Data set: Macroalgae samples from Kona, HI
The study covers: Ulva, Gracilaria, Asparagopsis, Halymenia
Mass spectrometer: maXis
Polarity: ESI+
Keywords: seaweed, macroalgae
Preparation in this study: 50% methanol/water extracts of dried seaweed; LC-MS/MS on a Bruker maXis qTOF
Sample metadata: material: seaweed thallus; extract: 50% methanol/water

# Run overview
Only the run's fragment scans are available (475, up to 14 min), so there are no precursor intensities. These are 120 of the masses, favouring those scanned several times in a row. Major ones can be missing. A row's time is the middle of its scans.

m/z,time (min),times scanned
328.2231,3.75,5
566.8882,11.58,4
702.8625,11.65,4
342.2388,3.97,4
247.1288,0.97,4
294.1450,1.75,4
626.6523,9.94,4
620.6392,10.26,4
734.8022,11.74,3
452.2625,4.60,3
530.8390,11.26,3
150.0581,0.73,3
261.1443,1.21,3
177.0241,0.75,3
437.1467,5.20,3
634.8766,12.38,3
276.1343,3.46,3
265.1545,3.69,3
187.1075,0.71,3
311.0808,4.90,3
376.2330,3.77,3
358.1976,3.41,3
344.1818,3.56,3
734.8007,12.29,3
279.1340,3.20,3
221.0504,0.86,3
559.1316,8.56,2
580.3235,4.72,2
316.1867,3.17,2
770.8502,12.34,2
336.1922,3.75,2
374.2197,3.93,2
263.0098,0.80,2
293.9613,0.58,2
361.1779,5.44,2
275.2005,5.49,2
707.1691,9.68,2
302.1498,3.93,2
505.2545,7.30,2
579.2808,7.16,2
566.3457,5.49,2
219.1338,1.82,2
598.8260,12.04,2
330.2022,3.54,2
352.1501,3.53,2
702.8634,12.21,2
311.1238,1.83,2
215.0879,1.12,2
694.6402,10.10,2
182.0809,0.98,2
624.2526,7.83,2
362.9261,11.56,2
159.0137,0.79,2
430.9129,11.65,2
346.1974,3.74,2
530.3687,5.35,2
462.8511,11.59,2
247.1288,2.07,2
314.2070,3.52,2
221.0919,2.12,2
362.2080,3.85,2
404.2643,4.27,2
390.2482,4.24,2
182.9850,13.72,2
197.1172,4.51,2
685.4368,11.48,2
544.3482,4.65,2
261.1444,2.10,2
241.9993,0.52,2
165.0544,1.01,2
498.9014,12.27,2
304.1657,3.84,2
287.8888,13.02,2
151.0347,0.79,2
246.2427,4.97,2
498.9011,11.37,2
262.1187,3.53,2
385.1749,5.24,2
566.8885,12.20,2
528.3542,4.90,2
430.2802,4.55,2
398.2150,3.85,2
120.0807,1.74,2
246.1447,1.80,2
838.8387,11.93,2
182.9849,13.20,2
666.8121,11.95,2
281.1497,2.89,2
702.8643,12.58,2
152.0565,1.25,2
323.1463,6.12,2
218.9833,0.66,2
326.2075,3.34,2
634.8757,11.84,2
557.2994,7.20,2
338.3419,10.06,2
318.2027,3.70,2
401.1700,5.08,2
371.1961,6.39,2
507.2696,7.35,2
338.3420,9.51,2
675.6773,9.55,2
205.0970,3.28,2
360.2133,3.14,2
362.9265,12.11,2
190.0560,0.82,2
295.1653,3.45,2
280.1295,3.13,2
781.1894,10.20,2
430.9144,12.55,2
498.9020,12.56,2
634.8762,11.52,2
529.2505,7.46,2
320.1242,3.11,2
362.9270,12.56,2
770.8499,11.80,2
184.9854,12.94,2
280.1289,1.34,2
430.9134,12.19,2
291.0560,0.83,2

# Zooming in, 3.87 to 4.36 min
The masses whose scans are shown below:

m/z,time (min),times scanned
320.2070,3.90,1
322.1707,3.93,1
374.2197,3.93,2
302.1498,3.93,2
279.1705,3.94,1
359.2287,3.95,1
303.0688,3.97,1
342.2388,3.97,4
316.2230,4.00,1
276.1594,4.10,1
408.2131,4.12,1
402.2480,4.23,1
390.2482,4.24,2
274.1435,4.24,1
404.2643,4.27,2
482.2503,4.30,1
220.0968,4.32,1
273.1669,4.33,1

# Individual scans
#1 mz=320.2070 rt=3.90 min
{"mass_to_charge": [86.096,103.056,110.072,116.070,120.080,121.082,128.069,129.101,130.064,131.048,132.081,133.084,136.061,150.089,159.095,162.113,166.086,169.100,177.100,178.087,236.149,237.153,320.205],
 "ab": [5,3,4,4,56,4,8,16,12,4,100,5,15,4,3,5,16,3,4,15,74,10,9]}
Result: Ranked ion formulas (unconfirmed): C15H30NO6+, score 0.59. Assuming C15H30NO6+: assigned ions: 236.149 C10H22NO5+, 166.086 C9H12NO2+, 162.113 C7H16NO3+, 136.061 C4H10NO4+, 132.081 C9H10N+, 131.048 C9H7O+, 130.064 C9H8N+, 120.080 C8H10N+, 86.096 C5H12N+.

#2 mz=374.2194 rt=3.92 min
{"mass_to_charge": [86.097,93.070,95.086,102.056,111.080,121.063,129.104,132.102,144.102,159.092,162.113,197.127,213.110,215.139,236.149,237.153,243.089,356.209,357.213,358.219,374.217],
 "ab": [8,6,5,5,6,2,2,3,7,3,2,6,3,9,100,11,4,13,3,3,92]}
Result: Best ion formula, uncertain: C18H32NO7+. This scan alone may not settle the call. Confidence 0.59.
Assigned peaks: 86.097 = C5H12N+; 93.070 = C7H9+; 95.086 = C7H11+; 102.056 = C4H8NO2+; 111.080 = C7H11O+; 144.102 = C7H14NO2+; 236.149 = C10H22NO5+ loss of C8H10O2; 374.217 = precursor

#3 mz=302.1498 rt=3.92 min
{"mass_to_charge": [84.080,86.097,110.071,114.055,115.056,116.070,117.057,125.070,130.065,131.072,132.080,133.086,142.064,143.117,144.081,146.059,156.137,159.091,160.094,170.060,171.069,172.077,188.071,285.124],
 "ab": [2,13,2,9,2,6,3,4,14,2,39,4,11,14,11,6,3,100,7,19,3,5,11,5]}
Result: Likely trp-pro, NC(Cc1c[nH]c2ccccc12)C(=O)N1CCCC1C(=O)O or a close isomer (C16H19N3O3, [M+H]+). Confidence 0.83.
Assigned peaks: 86.097 = C5H12N+; 114.055 = C5H8NO2+ loss of C11H12N2O; 116.070 = C5H10NO2+ loss of C11H10N2O; 125.070 = C6H9N2O+ loss of C10H11NO2; 130.065 = C9H8N+ loss of C7H12N2O3; 132.080 = C9H10N+ loss of C7H10N2O3; 142.064 = C10H8N+ loss of C6H12N2O3; 143.117 = C7H15N2O+ loss of C9H5NO2; 144.081 = C10H10N+ loss of C6H10N2O3; 146.059 = C9H8NO+ loss of C7H12N2O2; 159.091 = C10H11N2+ loss of C6H9NO3; 170.060 = C11H8NO+ loss of C5H12N2O2; 188.071 = C11H10NO2+ loss of C5H10N2O; 285.124 = C16H17N2O3+ loss of NH3

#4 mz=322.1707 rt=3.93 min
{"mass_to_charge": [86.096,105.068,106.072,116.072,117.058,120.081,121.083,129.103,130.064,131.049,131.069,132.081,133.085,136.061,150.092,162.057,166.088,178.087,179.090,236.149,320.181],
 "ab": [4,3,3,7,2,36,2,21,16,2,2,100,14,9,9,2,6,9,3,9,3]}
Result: Fragments with one fitting formula: 120.081 C8H10N+. Possible markers: 120.081 (phenylalanine immonium).

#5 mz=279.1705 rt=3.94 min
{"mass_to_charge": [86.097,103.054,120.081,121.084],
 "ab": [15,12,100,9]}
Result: Tentatively H-Phe-Leu-OH, CC(C)CC(NC(=O)C(N)Cc1ccccc1)C(=O)O or a related isomer (C15H22N2O3, [M+H]+). Confidence 0.55. Class: Carboxylic acids and derivatives.
Assigned peaks: 86.097 = C5H12N+ loss of C10H11NO3; 103.054 = C8H7+ loss of C7H16N2O3; 120.081 = C8H10N+ loss of C7H13NO3

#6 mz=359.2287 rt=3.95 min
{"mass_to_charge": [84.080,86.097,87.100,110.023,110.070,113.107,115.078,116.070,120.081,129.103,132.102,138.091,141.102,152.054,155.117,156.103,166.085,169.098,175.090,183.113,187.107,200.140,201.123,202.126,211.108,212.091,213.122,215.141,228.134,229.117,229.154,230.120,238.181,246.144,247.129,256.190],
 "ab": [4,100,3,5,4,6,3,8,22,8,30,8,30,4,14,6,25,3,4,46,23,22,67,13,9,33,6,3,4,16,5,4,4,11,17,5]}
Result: Tentatively Asn-Ile-Leu, CCC(C)C(NC(=O)C(N)CC(N)=O)C(=O)NC(CC(C)C)C(=O)O or a related isomer (C16H30N4O5, [M+H]+). Confidence 0.52.
Assigned peaks: 84.080 = C5H10N+; 86.097 = C5H12N+; 113.107 = C6H13N2+; 120.081 = C8H10N+; 129.103 = C6H13N2O+; 132.102 = C6H14NO2+; 138.091 = C8H12NO+; 141.102 = C7H13N2O+; 155.117 = C8H15N2O+; 166.085 = C9H12NO2+ loss of C7H19N3O3; 183.113 = C9H15N2O2+ loss of C7H16N2O3; 187.107 = C8H15N2O3+ loss of C8H16N2O2; 200.140 = C9H18N3O2+ loss of C7H13NO3; 201.123 = C9H17N2O3+ loss of C7H14N2O2; 211.108 = C10H15N2O3+ loss of C6H16N2O2; 212.091 = C10H14NO4+ loss of C6H17N3O; 229.117 = C10H17N2O4+ loss of C6H14N2O; 229.154 = C11H21N2O3+ loss of C5H10N2O2; 238.181 = C14H24NO2+ loss of C2H7N3O3; 246.144 = C10H20N3O4+ loss of C6H11NO; 247.129 = C10H19N2O5+ loss of C6H12N2

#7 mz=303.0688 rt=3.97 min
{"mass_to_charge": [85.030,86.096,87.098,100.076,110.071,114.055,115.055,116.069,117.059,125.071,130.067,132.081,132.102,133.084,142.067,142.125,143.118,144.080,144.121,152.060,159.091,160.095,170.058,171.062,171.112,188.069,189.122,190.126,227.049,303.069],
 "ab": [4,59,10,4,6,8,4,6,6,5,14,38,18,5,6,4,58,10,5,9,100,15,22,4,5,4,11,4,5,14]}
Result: Fragments with one fitting formula: 125.071 C6H9N2O+, 114.055 C5H8NO2+, 110.071 C5H8N3+, 86.096 C5H12N+. Possible markers: 86.096 (leucine or isoleucine immonium).

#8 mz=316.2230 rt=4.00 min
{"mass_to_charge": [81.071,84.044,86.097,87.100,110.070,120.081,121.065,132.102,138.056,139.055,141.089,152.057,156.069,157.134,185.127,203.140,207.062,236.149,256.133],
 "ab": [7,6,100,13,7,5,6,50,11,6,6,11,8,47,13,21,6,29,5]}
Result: C15H30N3O4+; most likely C15H29N3O4 as [M+H]+. No structure assigned. Confidence 0.95.
Assigned peaks: 84.044 = C4H6NO+; 86.097 = C5H12N+; 120.081 = C8H10N+; 121.065 = C8H9O+; 132.102 = C6H14NO2+ loss of C9H16N2O2; 138.056 = C7H8NO2+; 139.055 = C11H7+; 152.057 = C7H8N2O2+•; 157.134 = C8H17N2O+ loss of C7H13NO3
Possible structures for C15H29N3O4 [M+H]+ (probability): Leu-Ala-Leu, CC(C)CC(N)C(=O)NC(C)C(=O)NC(CC(C)C)C(=O)O 13%; something else 87%

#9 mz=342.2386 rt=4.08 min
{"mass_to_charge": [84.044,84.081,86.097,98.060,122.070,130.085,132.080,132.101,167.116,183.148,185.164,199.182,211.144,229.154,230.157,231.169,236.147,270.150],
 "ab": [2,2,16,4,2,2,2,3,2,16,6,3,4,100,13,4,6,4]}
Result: [M+H]+ of C17H31N3O4: diprotin A, CCC(C)C(N)C(=O)N1CCCC1C(=O)NC(C(=O)O)C(C)CC, or an isomer much like it. Confidence 0.96.
Assigned peaks: 86.097 = C5H12N+; 98.060 = C5H8NO+; 183.148 = C10H19N2O+ loss of C7H13NO3; 185.164 = C10H21N2O+ loss of C7H11NO3; 211.144 = C11H19N2O2+ loss of C6H13NO2; 229.154 = C11H21N2O3+ loss of C6H11NO
Possible structures for C17H31N3O4 [M+H]+ (probability): diprotin A, CCC(C)C(N)C(=O)N1CCCC1C(=O)NC(C(=O)O)C(C)CC 19%; Leu-Pro-Ile, CCC(C)C(NC(=O)C1CCCN1C(=O)C(N)CC(C)C)C(=O)O 7%; Ile-Pro-Leu, CCC(C)C(N)C(=O)N1CCCC1C(=O)NC(CC(C)C)C(=O)O 6%; Leu-Pro-Leu, CC(C)CC(N)C(=O)N1CCCC1C(=O)NC(CC(C)C)C(=O)O 5%; something else 63%

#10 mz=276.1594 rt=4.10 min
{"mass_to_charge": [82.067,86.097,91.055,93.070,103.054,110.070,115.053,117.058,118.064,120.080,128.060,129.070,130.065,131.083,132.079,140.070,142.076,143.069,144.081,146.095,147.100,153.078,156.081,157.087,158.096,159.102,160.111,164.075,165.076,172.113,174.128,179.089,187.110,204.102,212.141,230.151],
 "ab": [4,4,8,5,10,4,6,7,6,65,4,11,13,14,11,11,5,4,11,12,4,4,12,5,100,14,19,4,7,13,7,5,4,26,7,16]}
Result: C16H22NO3+; most likely C16H21NO3 as [M+H]+. No structure assigned. Confidence 0.82.
Assigned peaks: 86.097 = C5H12N+ loss of C11H10O3; 91.055 = C7H7+ loss of C9H15NO3; 93.070 = C7H9+ loss of C9H13NO3; 103.054 = C8H7+ loss of C8H15NO3; 118.064 = C8H8N+ loss of C8H14O3; 120.080 = C8H10N+ loss of C8H12O3; 129.070 = C10H9+ loss of C6H13NO3; 130.065 = C9H8N+ loss of C7H14O3; 140.070 = C7H10NO2+ loss of C9H12O; 144.081 = C10H10N+ loss of C6H12O3; 156.081 = C11H10N+ loss of C5H12O3; 158.096 = C11H12N+ loss of C5H10O3; 160.111 = C11H14N+ loss of C5H8O3; 174.128 = C12H16N+ loss of C4H6O3; 204.102 = C12H14NO2+ loss of C4H8O
Possible structures for C16H21NO3 [M+H]+ (probability): 2-[[(E)-hept-2-enoyl]amino]-3-phenylpropanoic acid, CCCCC=CC(=O)NC(Cc1ccccc1)C(=O)O 17%; N-(cyclohexylcarbonyl)phenylalanine, O=C(NC(Cc1ccccc1)C(=O)O)C1CCCCC1 6%; something else 77%

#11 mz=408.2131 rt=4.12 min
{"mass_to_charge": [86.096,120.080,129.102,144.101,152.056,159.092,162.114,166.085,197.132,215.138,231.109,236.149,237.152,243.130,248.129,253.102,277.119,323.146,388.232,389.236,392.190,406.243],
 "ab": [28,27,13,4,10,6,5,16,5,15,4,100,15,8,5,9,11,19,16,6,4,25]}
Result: Best ion formula, uncertain: C20H30N3O6+. Confidence 0.75.
Assigned peaks: 86.096 = C5H12N+; 120.080 = C8H10N+; 129.102 = C6H13N2O+; 144.101 = C7H14NO2+; 159.092 = C10H11N2+; 166.085 = C9H12NO2+; 197.132 = C15H17+; 236.149 = C10H22NO5+ loss of C10H8N2O; 248.129 = C14H18NO3+ loss of C6H12N2O3; 277.119 = C14H17N2O4+ loss of C6H13NO2; 323.146 = C15H21N3O5+•
Possible structures for C20H29N3O6 [M+H]+ (probability): Glu-Ile-Phe, CCC(C)C(NC(=O)C(N)CCC(=O)O)C(=O)NC(Cc1ccccc1)C(=O)O 13%; Leu-Glu-Phe, CC(C)CC(N)C(=O)NC(CCC(=O)O)C(=O)NC(Cc1ccccc1)C(=O)O 5%; something else 82%

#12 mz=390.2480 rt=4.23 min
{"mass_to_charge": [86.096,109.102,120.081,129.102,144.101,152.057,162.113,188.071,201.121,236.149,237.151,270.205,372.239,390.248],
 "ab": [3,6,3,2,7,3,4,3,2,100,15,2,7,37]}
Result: Ranked ion formulas (unconfirmed): C19H36NO7+, score 0.90. If right, neutral C19H35NO7, [M+H]+. Assuming C19H36NO7+: assigned product ions: 372.239 C19H34NO6+, 236.149 C10H22NO5+, 162.113 C7H16NO3+, 109.102 C8H13+.

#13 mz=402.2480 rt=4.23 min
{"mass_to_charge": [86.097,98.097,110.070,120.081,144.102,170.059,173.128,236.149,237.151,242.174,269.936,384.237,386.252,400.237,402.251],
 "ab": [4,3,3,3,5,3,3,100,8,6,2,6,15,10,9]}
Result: Best ion formula, uncertain: C20H36NO7+. Another ion of the same compound would help confirm this. Confidence 0.57.
Assigned peaks: 236.149 = C10H22NO5+ loss of C10H14O2; 242.174 = C13H24NO3+ loss of C7H12O4; 384.237 = C20H34NO6+ loss of H2O; 402.251 = precursor

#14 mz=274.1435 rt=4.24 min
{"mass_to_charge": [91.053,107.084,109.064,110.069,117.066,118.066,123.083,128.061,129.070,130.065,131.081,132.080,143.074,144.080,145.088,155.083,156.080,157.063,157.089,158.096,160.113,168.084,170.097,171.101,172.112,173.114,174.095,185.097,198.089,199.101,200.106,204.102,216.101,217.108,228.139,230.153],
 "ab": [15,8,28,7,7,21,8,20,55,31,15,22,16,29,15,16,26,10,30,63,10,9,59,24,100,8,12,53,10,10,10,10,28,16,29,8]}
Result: C16H20NO3+; most likely C16H19NO3 as [M+H]+. No structure assigned. Confidence 0.91.
Assigned peaks: 109.064 = C7H9O+ loss of C9H11NO2; 118.066 = C8H8N+ loss of C8H12O3; 128.061 = C10H8+•; 129.070 = C10H9+ loss of C6H11NO3; 130.065 = C9H8N+ loss of C7H12O3; 132.080 = C9H10N+ loss of C7H10O3; 144.080 = C10H10N+ loss of C6H10O3; 145.088 = C10H11N+•; 156.080 = C11H10N+ loss of C5H10O3; 157.089 = C11H11N+•; 158.096 = C11H12N+ loss of C5H8O3; 170.097 = C12H12N+ loss of C4H8O3; 172.112 = C12H14N+ loss of C4H6O3; 185.097 = C13H13O+ loss of C3H7NO2; 204.102 = C12H14NO2+ loss of C4H6O; 216.101 = C13H14NO2+ loss of C3H6O; 228.139 = C15H18NO+ loss of CH2O2; 230.153 = C15H20NO+ loss of CO2

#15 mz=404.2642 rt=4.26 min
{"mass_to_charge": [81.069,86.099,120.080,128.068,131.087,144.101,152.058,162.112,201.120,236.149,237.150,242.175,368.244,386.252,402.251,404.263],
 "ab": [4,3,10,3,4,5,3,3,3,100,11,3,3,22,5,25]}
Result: Best ion formula, uncertain: C20H38NO7+. Confidence 0.51.
Assigned peaks: 120.080 = C8H10N+; 236.149 = C10H22NO5+ loss of C10H16O2; 386.252 = C20H36NO6+ loss of H2O; 404.263 = precursor

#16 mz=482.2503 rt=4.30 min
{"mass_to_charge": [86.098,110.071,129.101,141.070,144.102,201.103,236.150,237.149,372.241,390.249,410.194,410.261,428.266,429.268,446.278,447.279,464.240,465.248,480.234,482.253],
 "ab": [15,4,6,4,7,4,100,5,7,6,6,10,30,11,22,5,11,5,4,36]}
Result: Losses from the precursor: H2O to 464.240. Fragments with one fitting formula: 144.102 C7H14NO2+.

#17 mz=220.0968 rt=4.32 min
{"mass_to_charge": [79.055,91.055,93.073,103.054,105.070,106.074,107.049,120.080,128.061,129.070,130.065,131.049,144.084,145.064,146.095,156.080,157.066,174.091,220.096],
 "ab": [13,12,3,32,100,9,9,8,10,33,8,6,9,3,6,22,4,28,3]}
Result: The ion is C12H14NO3+. Confidence 0.99.
Assigned peaks: 79.055 = C6H7+ loss of C6H7NO3; 91.055 = C7H7+ loss of C5H7NO3; 103.054 = C8H7+ loss of C4H7NO3; 105.070 = C8H9+ loss of C4H5NO3; 107.049 = C7H7O+ loss of C5H7NO2; 120.080 = C8H10N+ loss of C4H4O3; 129.070 = C10H9+ loss of C2H5NO3; 130.065 = C9H8N+ loss of C3H6O3; 131.049 = C9H7O+ loss of C3H7NO2; 156.080 = C11H10N+ loss of CH2O2 + H2O; 174.091 = C11H12NO+ loss of CH2O2; 220.096 = precursor

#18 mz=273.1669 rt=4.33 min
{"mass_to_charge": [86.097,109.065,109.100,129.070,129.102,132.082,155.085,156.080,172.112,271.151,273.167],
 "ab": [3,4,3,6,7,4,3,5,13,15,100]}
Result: Fragments with one fitting formula: 155.085 C12H11+, 129.070 C10H9+.

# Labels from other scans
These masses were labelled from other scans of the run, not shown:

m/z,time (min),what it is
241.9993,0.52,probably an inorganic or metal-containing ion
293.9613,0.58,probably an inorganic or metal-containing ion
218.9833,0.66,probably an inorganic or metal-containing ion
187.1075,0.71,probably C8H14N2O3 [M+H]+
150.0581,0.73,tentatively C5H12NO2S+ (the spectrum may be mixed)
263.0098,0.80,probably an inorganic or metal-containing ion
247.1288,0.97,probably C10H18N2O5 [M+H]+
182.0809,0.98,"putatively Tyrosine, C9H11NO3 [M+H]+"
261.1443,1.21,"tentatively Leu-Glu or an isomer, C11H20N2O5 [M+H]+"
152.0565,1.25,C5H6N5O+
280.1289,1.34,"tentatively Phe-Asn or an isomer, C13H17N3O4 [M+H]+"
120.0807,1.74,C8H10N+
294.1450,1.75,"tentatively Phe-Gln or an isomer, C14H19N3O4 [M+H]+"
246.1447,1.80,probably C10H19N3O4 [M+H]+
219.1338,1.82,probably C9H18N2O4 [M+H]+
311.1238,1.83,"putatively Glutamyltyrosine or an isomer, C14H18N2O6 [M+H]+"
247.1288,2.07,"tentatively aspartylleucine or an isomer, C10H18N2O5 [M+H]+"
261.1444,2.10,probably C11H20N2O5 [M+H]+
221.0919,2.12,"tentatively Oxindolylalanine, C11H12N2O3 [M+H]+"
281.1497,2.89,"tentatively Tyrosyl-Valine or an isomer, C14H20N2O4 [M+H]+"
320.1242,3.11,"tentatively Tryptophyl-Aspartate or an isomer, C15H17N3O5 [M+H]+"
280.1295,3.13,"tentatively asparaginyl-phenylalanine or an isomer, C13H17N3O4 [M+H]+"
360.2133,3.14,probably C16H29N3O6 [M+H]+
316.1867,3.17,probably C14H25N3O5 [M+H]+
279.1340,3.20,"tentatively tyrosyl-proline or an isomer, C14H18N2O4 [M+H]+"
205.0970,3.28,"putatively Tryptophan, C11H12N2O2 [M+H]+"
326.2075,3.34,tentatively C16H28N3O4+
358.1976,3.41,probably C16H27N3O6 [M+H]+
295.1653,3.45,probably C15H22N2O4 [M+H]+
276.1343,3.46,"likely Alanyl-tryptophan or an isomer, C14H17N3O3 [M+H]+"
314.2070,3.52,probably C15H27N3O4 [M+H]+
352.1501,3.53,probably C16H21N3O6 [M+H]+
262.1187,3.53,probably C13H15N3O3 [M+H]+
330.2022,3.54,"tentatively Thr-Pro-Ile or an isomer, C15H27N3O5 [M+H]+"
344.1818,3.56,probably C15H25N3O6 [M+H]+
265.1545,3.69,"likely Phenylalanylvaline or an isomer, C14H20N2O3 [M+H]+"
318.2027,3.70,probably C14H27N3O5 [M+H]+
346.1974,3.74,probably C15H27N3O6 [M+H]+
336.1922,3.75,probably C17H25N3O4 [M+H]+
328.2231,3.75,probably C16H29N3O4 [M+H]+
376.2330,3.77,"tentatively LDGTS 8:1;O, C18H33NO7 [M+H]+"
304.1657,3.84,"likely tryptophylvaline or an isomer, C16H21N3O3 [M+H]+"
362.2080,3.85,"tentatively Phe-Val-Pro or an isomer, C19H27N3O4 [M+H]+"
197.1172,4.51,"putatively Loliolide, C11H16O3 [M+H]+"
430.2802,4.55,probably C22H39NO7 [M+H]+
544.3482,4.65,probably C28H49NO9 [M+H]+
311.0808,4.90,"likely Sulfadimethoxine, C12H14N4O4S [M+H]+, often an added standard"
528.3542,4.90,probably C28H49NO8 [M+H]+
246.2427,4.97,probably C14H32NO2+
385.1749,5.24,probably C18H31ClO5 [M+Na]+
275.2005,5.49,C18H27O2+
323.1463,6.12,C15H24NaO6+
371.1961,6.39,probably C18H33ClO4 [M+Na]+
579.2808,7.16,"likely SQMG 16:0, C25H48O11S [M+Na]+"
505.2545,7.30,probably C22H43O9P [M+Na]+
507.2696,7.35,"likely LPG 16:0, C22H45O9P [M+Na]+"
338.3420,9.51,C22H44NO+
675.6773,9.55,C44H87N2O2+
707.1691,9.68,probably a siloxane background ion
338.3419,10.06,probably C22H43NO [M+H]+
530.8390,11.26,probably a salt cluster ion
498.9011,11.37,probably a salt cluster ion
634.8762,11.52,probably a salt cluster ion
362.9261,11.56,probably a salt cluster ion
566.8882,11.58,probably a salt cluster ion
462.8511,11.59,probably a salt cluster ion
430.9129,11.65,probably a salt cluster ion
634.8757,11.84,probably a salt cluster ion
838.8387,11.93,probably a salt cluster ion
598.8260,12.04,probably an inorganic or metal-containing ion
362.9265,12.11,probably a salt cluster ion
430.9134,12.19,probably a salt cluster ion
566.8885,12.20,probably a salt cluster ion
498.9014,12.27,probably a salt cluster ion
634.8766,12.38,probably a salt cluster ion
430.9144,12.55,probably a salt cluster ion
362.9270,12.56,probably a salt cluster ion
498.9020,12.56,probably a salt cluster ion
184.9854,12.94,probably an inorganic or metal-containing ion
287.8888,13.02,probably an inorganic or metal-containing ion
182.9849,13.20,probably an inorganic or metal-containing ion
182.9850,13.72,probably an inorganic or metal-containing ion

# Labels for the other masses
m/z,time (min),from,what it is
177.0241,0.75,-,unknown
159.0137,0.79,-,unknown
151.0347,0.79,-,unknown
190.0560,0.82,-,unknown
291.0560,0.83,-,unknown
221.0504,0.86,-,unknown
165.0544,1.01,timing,probably [M+H-NH3]+ of the molecule that gives 182.0809 (putatively Tyrosine)
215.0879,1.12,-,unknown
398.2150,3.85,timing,probably [M+Na]+ of the molecule that gives 376.2330 (tentatively LDGTS 8:1;O)
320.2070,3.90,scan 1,unknown
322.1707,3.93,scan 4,unknown
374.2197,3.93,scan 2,tentatively C18H32NO7+
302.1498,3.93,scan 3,"likely trp-pro or an isomer, C16H19N3O3 [M+H]+"
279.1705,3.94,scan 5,"tentatively H-Phe-Leu-OH or an isomer, C15H22N2O3 [M+H]+"
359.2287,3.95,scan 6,"tentatively Asn-Ile-Leu or an isomer, C16H30N4O5 [M+H]+"
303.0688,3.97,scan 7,unknown
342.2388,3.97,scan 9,"diprotin A or an isomer, C17H31N3O4 [M+H]+"
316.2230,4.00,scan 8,probably C15H29N3O4 [M+H]+
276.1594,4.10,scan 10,probably C16H21NO3 [M+H]+
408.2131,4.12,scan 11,tentatively C20H30N3O6+
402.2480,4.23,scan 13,tentatively C20H36NO7+
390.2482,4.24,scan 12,unknown
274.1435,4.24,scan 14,probably C16H19NO3 [M+H]+
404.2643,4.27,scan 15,tentatively C20H38NO7+
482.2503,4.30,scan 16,unknown
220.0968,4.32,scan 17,C12H14NO3+
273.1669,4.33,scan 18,unknown
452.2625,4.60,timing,probably [M+Na]+ of the molecule that gives 430.2802 (C22H39NO7)
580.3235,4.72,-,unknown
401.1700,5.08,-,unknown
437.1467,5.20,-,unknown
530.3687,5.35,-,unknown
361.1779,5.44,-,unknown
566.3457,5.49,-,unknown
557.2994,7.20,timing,probably [M+H]+ of the molecule that gives 579.2808 (likely SQMG 16:0)
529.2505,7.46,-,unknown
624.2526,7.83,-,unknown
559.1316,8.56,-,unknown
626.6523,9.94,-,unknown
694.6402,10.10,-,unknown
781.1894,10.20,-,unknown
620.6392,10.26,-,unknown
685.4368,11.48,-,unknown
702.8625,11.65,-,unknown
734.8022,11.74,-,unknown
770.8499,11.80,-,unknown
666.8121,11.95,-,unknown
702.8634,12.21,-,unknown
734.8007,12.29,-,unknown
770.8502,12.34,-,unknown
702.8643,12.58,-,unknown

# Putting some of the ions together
- At 0.98 min, 2 masses probably come from one molecule, putatively Tyrosine (C9H11NO3): 182.0809 [M+H]+ and 165.0544 [M+H-NH3]+.
- At 3.77 min, 2 masses probably come from one molecule, tentatively LDGTS 8:1;O (C18H33NO7): 376.2330 [M+H]+ and 398.2150 [M+Na]+.
- At 4.55 min, 2 masses probably come from one molecule, C22H39NO7: 430.2802 [M+H]+ and 452.2625 [M+Na]+.
- At 7.16 min, 2 masses probably come from one molecule, likely SQMG 16:0 (C25H48O11S): 579.2808 [M+Na]+ and 557.2994 [M+H]+.